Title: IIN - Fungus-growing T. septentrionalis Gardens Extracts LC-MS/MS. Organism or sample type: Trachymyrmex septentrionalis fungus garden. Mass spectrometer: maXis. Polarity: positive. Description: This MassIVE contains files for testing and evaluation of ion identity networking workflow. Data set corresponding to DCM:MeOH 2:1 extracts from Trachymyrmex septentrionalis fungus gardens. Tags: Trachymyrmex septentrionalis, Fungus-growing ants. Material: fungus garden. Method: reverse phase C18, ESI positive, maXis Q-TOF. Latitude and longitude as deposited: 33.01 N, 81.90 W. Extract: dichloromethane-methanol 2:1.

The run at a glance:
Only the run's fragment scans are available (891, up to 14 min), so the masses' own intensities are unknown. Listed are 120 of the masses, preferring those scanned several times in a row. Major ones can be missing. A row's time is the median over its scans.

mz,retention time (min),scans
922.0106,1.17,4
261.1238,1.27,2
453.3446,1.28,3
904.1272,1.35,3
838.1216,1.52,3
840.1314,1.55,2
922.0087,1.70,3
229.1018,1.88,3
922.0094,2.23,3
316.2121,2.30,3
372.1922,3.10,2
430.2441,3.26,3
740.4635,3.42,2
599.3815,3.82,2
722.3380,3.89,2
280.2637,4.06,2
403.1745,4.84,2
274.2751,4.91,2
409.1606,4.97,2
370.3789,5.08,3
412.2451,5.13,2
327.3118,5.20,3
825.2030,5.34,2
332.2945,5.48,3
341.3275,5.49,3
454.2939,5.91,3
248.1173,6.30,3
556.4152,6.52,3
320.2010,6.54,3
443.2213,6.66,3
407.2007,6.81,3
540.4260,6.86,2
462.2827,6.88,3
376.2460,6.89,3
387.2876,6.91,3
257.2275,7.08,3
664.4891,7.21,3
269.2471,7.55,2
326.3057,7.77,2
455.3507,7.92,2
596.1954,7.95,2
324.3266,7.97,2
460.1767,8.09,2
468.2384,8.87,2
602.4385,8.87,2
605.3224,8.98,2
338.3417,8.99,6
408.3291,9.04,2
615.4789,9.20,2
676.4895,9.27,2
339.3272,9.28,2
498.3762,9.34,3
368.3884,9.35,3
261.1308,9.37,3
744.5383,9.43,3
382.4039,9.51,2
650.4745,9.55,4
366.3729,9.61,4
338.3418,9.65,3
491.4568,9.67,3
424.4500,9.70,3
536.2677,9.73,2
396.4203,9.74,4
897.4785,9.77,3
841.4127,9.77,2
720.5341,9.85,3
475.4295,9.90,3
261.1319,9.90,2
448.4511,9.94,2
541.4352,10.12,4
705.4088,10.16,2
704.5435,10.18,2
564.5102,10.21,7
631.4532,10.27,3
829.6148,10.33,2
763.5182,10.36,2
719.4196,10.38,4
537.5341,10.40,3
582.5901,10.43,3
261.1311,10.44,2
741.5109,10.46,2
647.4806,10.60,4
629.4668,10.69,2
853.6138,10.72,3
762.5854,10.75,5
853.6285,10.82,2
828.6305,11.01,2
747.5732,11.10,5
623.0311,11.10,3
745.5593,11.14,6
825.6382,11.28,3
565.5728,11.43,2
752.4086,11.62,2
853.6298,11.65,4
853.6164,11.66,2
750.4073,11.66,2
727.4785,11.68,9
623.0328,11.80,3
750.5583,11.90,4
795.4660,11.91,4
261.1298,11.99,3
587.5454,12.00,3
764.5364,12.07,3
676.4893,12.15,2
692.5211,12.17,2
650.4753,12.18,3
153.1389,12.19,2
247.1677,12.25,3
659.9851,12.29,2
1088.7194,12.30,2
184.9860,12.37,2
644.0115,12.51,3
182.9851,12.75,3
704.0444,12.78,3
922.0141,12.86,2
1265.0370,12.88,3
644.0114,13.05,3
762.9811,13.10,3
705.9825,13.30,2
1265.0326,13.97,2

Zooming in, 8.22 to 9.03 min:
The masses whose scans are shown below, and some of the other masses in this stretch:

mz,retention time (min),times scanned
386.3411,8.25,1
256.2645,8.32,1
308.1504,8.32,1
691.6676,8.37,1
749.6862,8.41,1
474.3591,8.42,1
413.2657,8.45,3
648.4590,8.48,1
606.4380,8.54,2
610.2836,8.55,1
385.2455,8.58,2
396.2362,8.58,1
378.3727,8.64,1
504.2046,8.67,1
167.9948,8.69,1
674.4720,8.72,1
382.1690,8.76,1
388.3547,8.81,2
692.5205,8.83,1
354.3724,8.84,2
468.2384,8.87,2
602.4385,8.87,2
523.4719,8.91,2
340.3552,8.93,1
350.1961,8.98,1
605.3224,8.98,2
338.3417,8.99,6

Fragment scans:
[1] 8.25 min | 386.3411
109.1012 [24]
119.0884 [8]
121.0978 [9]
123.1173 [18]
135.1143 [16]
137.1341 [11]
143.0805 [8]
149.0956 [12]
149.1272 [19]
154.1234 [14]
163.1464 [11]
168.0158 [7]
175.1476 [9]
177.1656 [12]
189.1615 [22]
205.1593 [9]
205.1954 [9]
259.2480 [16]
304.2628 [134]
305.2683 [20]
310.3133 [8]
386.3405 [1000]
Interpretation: Ion formula C26H44NO+; adduct and structure open. Confidence 0.98.
Assigned peaks: 109.1012: C8H13+ | 123.1173: C9H15+ | 149.0956: C10H13O+ | 154.1234: C9H16NO+ | 175.1476: C13H19+ | 205.1593: C14H21O+ loss of C12H23N | 205.1954: C15H25+ loss of C11H19NO | 304.2628: C20H34NO+ loss of C6H10 | 386.3405: C26H44NO+ (precursor)
Candidates for C26H43NO [M+H]+, with the chance of each: C=C1CCC2C(CC)(CCC3C(C)(C(=O)NC4CCCCC4)CCCC23C)C1: 0.14 | C=CC1(C)CCC2C(CCC3C(C)(C(=O)NC4CCCCC4)CCCC23C)C1: 0.04 | not listed: 0.82

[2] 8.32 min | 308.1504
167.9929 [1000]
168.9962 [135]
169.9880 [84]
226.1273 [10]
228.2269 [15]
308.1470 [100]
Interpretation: Tentatively 2-decylsulfanyl-1,3-benzothiazole, CCCCCCCCCCSc1nc2ccccc2s1 or a related isomer (C17H25NS2, [M+H]+). Confidence 0.51. Likely class: Benzothiazoles.
Assigned peaks: 167.9929: C7H6NS2+ loss of C10H20 | 308.1470: C17H26NS2+ (precursor)

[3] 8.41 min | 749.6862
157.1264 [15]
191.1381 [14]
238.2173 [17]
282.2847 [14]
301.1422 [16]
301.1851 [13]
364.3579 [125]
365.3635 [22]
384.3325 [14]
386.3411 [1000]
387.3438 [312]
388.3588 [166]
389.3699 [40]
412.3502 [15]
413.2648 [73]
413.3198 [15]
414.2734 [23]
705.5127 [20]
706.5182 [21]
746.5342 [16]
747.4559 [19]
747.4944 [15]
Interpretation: Best ion formula, uncertain: C48H90N2NaO2+. Confidence 0.81.
Assigned peaks: 388.3588: C26H46NO+

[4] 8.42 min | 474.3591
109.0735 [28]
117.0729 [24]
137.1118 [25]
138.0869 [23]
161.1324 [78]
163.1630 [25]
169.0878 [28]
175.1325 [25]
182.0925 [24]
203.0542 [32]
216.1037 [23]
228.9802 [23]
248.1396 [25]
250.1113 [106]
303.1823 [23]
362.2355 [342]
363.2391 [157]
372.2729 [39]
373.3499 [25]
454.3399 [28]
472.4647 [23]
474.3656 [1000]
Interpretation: Fragments with one fitting formula: 161.1324 C12H17+.

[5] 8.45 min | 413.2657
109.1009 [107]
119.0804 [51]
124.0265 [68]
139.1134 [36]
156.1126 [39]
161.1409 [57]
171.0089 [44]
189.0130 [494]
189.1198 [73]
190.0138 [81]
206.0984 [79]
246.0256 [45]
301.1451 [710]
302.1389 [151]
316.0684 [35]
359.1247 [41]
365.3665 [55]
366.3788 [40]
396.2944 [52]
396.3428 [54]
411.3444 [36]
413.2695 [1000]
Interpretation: Ion formula C24H38NaO4+; adduct and structure open. Some main peaks are unassigned, so the spectrum may be mixed.

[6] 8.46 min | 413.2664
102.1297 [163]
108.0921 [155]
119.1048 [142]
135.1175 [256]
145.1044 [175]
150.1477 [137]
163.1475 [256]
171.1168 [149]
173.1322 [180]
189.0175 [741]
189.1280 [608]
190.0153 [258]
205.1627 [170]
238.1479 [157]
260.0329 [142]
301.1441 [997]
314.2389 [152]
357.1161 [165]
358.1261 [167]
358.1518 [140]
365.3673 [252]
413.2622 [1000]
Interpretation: Ion formula C24H38NaO4+; adduct and structure open. This scan alone may not settle the call. Some main peaks are unassigned, so the spectrum may be mixed.

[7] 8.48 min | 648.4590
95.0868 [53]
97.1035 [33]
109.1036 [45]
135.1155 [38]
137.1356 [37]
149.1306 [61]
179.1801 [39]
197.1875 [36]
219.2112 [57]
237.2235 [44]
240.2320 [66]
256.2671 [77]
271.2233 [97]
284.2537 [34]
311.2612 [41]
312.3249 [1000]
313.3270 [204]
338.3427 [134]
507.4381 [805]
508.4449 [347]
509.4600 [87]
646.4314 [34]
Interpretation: [M+H]+ of PE 29:1, C34H66NO8P (rule-based lipid annotation). Sum composition; the individual chains are not resolved.
Assigned peaks: 95.0868: C7H11+ | 219.2112: C16H27+ | 240.2320: C15H30NO+ | 312.3249: C20H42NO+ | 338.3427: C22H44NO+ | 507.4381: C32H59O4+ loss of C2H8NO4P | 508.4449: C28H63NO4P+ loss of C6H4O4 | 509.4600: C32H61O4+ loss of C2H6NO4P

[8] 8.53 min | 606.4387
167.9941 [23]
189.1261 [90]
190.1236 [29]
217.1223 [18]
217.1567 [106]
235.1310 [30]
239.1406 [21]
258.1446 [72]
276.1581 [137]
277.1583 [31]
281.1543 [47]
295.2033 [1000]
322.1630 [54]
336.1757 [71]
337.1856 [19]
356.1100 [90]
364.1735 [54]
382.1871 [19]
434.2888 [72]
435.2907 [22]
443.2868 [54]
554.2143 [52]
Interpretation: Ranked ion formulas (unconfirmed): C35H60NO7+, score 0.15.

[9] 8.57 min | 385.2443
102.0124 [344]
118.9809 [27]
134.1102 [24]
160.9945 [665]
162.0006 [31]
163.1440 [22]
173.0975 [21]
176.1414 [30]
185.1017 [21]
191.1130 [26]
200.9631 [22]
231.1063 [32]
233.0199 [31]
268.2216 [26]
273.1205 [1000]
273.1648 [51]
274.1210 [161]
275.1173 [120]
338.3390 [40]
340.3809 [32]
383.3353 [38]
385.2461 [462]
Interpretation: C19H37N4S2+; most likely C19H36N4S2 as [M+H]+. No structure assigned. Confidence 0.79.
Assigned peaks: 273.1205: C11H21N4S2+ loss of C8H16 | 385.2461: C19H37N4S2+ (precursor)
Candidates for C19H36N4S2 [M+H]+, with the chance of each: 4,6-bis(octylsulfanyl)-1,3,5-triazin-2-amine, CCCCCCCCSc1nc(N)nc(SCCCCCCCC)n1: 0.23 | 6-(dioctylamino)-1H-1,3,5-triazine-2,4-dithione, CCCCCCCCN(CCCCCCCC)c1nc(=S)[nH]c(=S)[nH]1: 0.09 | CCCCC(CC)CSc1nc(N)nc(SCC(CC)CCCC)n1 (in silico): 0.07 | 6-[bis(2-ethylhexyl)amino]-1H-1,3,5-triazine-2,4-dithione, CCCCC(CC)CN(CC(CC)CCCC)c1nc(=S)[nH]c(=S)[nH]1: 0.03 | not listed: 0.58

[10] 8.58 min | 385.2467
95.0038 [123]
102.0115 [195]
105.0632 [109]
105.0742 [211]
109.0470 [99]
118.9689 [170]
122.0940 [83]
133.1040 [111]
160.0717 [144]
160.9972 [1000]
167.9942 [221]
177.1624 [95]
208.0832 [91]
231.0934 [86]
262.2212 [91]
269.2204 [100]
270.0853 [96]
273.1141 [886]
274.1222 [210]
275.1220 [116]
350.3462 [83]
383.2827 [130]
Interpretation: Best ion formula, uncertain: C19H37N4S2+. This scan alone may not settle the call. Some main peaks are unassigned, so the spectrum may be mixed.

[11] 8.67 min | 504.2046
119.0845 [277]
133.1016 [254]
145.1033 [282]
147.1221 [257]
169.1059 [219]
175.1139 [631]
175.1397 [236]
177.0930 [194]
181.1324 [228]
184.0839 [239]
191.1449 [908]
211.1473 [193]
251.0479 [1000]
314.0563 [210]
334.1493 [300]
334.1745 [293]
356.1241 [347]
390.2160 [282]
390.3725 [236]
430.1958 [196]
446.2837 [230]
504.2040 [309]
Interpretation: Fragments with one fitting formula: 133.1016 C10H13+.

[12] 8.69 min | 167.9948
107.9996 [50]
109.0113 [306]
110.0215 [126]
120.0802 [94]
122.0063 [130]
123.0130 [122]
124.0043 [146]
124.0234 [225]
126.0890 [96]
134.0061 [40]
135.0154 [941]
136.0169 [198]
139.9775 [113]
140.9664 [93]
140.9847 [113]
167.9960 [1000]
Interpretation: Mass differences fit HCN to 140.9847, CO2 to 124.0043.

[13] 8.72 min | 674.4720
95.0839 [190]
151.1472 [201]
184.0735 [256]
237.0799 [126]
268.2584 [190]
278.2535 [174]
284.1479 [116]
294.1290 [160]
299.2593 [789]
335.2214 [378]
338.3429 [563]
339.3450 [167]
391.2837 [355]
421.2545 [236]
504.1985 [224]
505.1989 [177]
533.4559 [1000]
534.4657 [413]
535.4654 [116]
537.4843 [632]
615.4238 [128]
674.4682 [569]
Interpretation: Level 4: C36H69NO8P+.
Assigned peaks: 151.1472: C11H19+ | 184.0735: C5H15NO4P+ | 284.1479: C14H22NO5+ | 299.2593: C18H35O3+ | 335.2214: C20H31O4+ | 338.3429: C22H44NO+ | 391.2837: C24H39O4+ | 533.4559: C34H61O4+ loss of C2H8NO4P | 534.4657: C30H65NO4P+ loss of C6H4O4 | 537.4843: C34H65O4+ loss of C2H4NO4P | 674.4682: C36H69NO8P+ (precursor)

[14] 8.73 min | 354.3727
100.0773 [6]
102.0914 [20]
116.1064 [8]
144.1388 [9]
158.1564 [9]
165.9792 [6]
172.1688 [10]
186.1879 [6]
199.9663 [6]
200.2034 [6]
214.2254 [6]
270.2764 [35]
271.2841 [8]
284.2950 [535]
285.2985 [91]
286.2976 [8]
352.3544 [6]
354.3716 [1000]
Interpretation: C23H48NO+; most likely C23H47NO as [M+H]+. No structure assigned. Confidence 0.97.
Assigned peaks: 284.2950: C18H38NO+ loss of C5H10 | 354.3716: C23H48NO+ (precursor)

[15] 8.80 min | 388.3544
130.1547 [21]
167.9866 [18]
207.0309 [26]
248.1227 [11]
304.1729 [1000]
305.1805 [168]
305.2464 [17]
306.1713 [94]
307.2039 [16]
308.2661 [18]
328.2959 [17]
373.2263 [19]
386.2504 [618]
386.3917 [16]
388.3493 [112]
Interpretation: Best ion formula, uncertain: C26H46NO+. This scan alone may not settle the call. Some main peaks are unassigned, so the spectrum may be mixed.

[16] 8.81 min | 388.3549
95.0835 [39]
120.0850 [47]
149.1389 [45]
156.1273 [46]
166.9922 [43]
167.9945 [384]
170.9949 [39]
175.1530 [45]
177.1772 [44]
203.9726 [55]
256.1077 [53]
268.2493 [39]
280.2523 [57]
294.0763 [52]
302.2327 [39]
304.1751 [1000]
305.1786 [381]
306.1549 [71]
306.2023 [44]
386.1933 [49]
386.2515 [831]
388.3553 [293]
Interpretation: Best ion formula, uncertain: C26H46NO+. This scan alone may not settle the call. Some main peaks are unassigned, so the spectrum may be mixed.

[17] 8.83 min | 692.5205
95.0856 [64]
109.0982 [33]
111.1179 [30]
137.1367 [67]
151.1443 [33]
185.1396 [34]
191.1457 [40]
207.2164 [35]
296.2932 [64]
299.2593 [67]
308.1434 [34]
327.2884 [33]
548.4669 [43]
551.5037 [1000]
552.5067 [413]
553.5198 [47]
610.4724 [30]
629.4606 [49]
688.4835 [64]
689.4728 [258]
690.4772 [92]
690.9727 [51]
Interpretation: phosphatidylethanolamine; PE 32:0; C37H74NO8P; [M+H]+. Sum composition; the individual chains are not resolved.
Assigned peaks: 95.0856: C7H11+ | 296.2932: C19H38NO+ | 299.2593: C18H35O3+ | 548.4669: C34H62NO4+ | 551.5037: C35H67O4+ loss of C2H8NO4P | 553.5198: C35H69O4+ loss of C2H6NO4P

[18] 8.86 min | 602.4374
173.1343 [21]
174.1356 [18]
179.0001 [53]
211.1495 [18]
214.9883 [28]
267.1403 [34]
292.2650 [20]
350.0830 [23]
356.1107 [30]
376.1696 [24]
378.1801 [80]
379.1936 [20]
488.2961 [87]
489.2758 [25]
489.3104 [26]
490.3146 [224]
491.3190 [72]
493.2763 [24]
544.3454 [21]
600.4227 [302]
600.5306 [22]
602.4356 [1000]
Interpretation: Best ion formula, uncertain: C34H61NNaO6+. This scan alone may not settle the call.

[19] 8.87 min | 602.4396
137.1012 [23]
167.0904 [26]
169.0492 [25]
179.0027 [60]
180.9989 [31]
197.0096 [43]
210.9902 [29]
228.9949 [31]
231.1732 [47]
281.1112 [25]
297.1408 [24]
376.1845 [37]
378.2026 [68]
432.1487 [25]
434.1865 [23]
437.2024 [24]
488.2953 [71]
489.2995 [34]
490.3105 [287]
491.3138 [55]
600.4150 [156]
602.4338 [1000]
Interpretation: Best ion formula, uncertain: C34H61NNaO6+. This scan alone may not settle the call. Confidence 0.77.
Assigned peaks: 167.0904: C6H15O5+ | 169.0492: C8H9O4+ | 197.0096: C8H5O6+ | 488.2953: C26H43NNaO6+ loss of C8H18 | 490.3105: C26H45NNaO6+ loss of C8H16 | 602.4338: C34H61NNaO6+ (precursor)

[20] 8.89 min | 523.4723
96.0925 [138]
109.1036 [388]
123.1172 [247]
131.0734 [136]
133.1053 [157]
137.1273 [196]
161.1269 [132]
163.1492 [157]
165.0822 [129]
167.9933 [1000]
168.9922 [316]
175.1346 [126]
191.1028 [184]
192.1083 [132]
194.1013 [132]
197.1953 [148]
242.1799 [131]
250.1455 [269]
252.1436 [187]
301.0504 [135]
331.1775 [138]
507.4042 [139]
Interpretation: Fragments with one fitting formula: 163.1492 C12H19+, 123.1172 C9H15+.

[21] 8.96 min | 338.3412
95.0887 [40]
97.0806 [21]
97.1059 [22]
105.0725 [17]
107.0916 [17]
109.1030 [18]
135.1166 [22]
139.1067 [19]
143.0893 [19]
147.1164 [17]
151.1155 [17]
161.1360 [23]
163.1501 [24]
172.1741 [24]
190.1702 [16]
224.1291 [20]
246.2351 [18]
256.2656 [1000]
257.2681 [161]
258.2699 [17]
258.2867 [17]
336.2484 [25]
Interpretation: Ion formula C22H44NO+; adduct and structure open. This scan alone may not settle the call.

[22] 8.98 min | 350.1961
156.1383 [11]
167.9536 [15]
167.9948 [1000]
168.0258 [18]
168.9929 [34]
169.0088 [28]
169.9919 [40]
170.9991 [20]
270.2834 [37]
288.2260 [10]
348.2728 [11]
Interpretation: C20H32NS2+; most likely C20H31NS2 as [M+H]+. No structure assigned. Confidence 0.81. Likely class: Benzothiazoles. This scan alone may not settle the call.
Assigned peaks: 167.9948: C7H6NS2+ loss of C13H26
Candidates for C20H31NS2 [M+H]+, with the chance of each: CCCCCCCCCCCCCSc1nc2ccccc2s1 (in silico): 0.12 | not listed: 0.88

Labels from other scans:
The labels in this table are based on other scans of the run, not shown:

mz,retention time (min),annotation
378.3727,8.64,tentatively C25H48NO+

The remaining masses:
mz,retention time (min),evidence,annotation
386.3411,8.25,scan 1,C26H44NO+
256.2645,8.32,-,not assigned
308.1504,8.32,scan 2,"tentatively 2-decylsulfanyl-1,3-benzothiazole or an isomer, C17H25NS2 [M+H]+"
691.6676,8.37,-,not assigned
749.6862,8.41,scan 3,tentatively C48H90N2NaO2+
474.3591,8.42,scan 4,not assigned
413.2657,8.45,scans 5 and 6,probably C24H38NaO4+ (the spectrum may be mixed)
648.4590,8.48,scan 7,"PE 29:1, C34H66NO8P [M+H]+"
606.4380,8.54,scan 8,not assigned
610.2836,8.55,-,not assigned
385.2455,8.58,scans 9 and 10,probably C19H36N4S2 [M+H]+
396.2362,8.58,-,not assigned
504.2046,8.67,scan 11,not assigned
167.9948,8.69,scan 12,not assigned
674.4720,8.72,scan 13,C36H69NO8P+
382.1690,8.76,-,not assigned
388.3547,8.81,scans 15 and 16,tentatively C26H46NO+ (the spectrum may be mixed)
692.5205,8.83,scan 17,"PE 32:0, C37H74NO8P [M+H]+"
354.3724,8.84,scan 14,probably C23H47NO [M+H]+
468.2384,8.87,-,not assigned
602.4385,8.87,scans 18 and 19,tentatively C34H61NNaO6+
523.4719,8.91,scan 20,not assigned
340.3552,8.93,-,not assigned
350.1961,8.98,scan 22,probably C20H31NS2 [M+H]+
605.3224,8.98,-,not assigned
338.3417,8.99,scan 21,probably C22H44NO+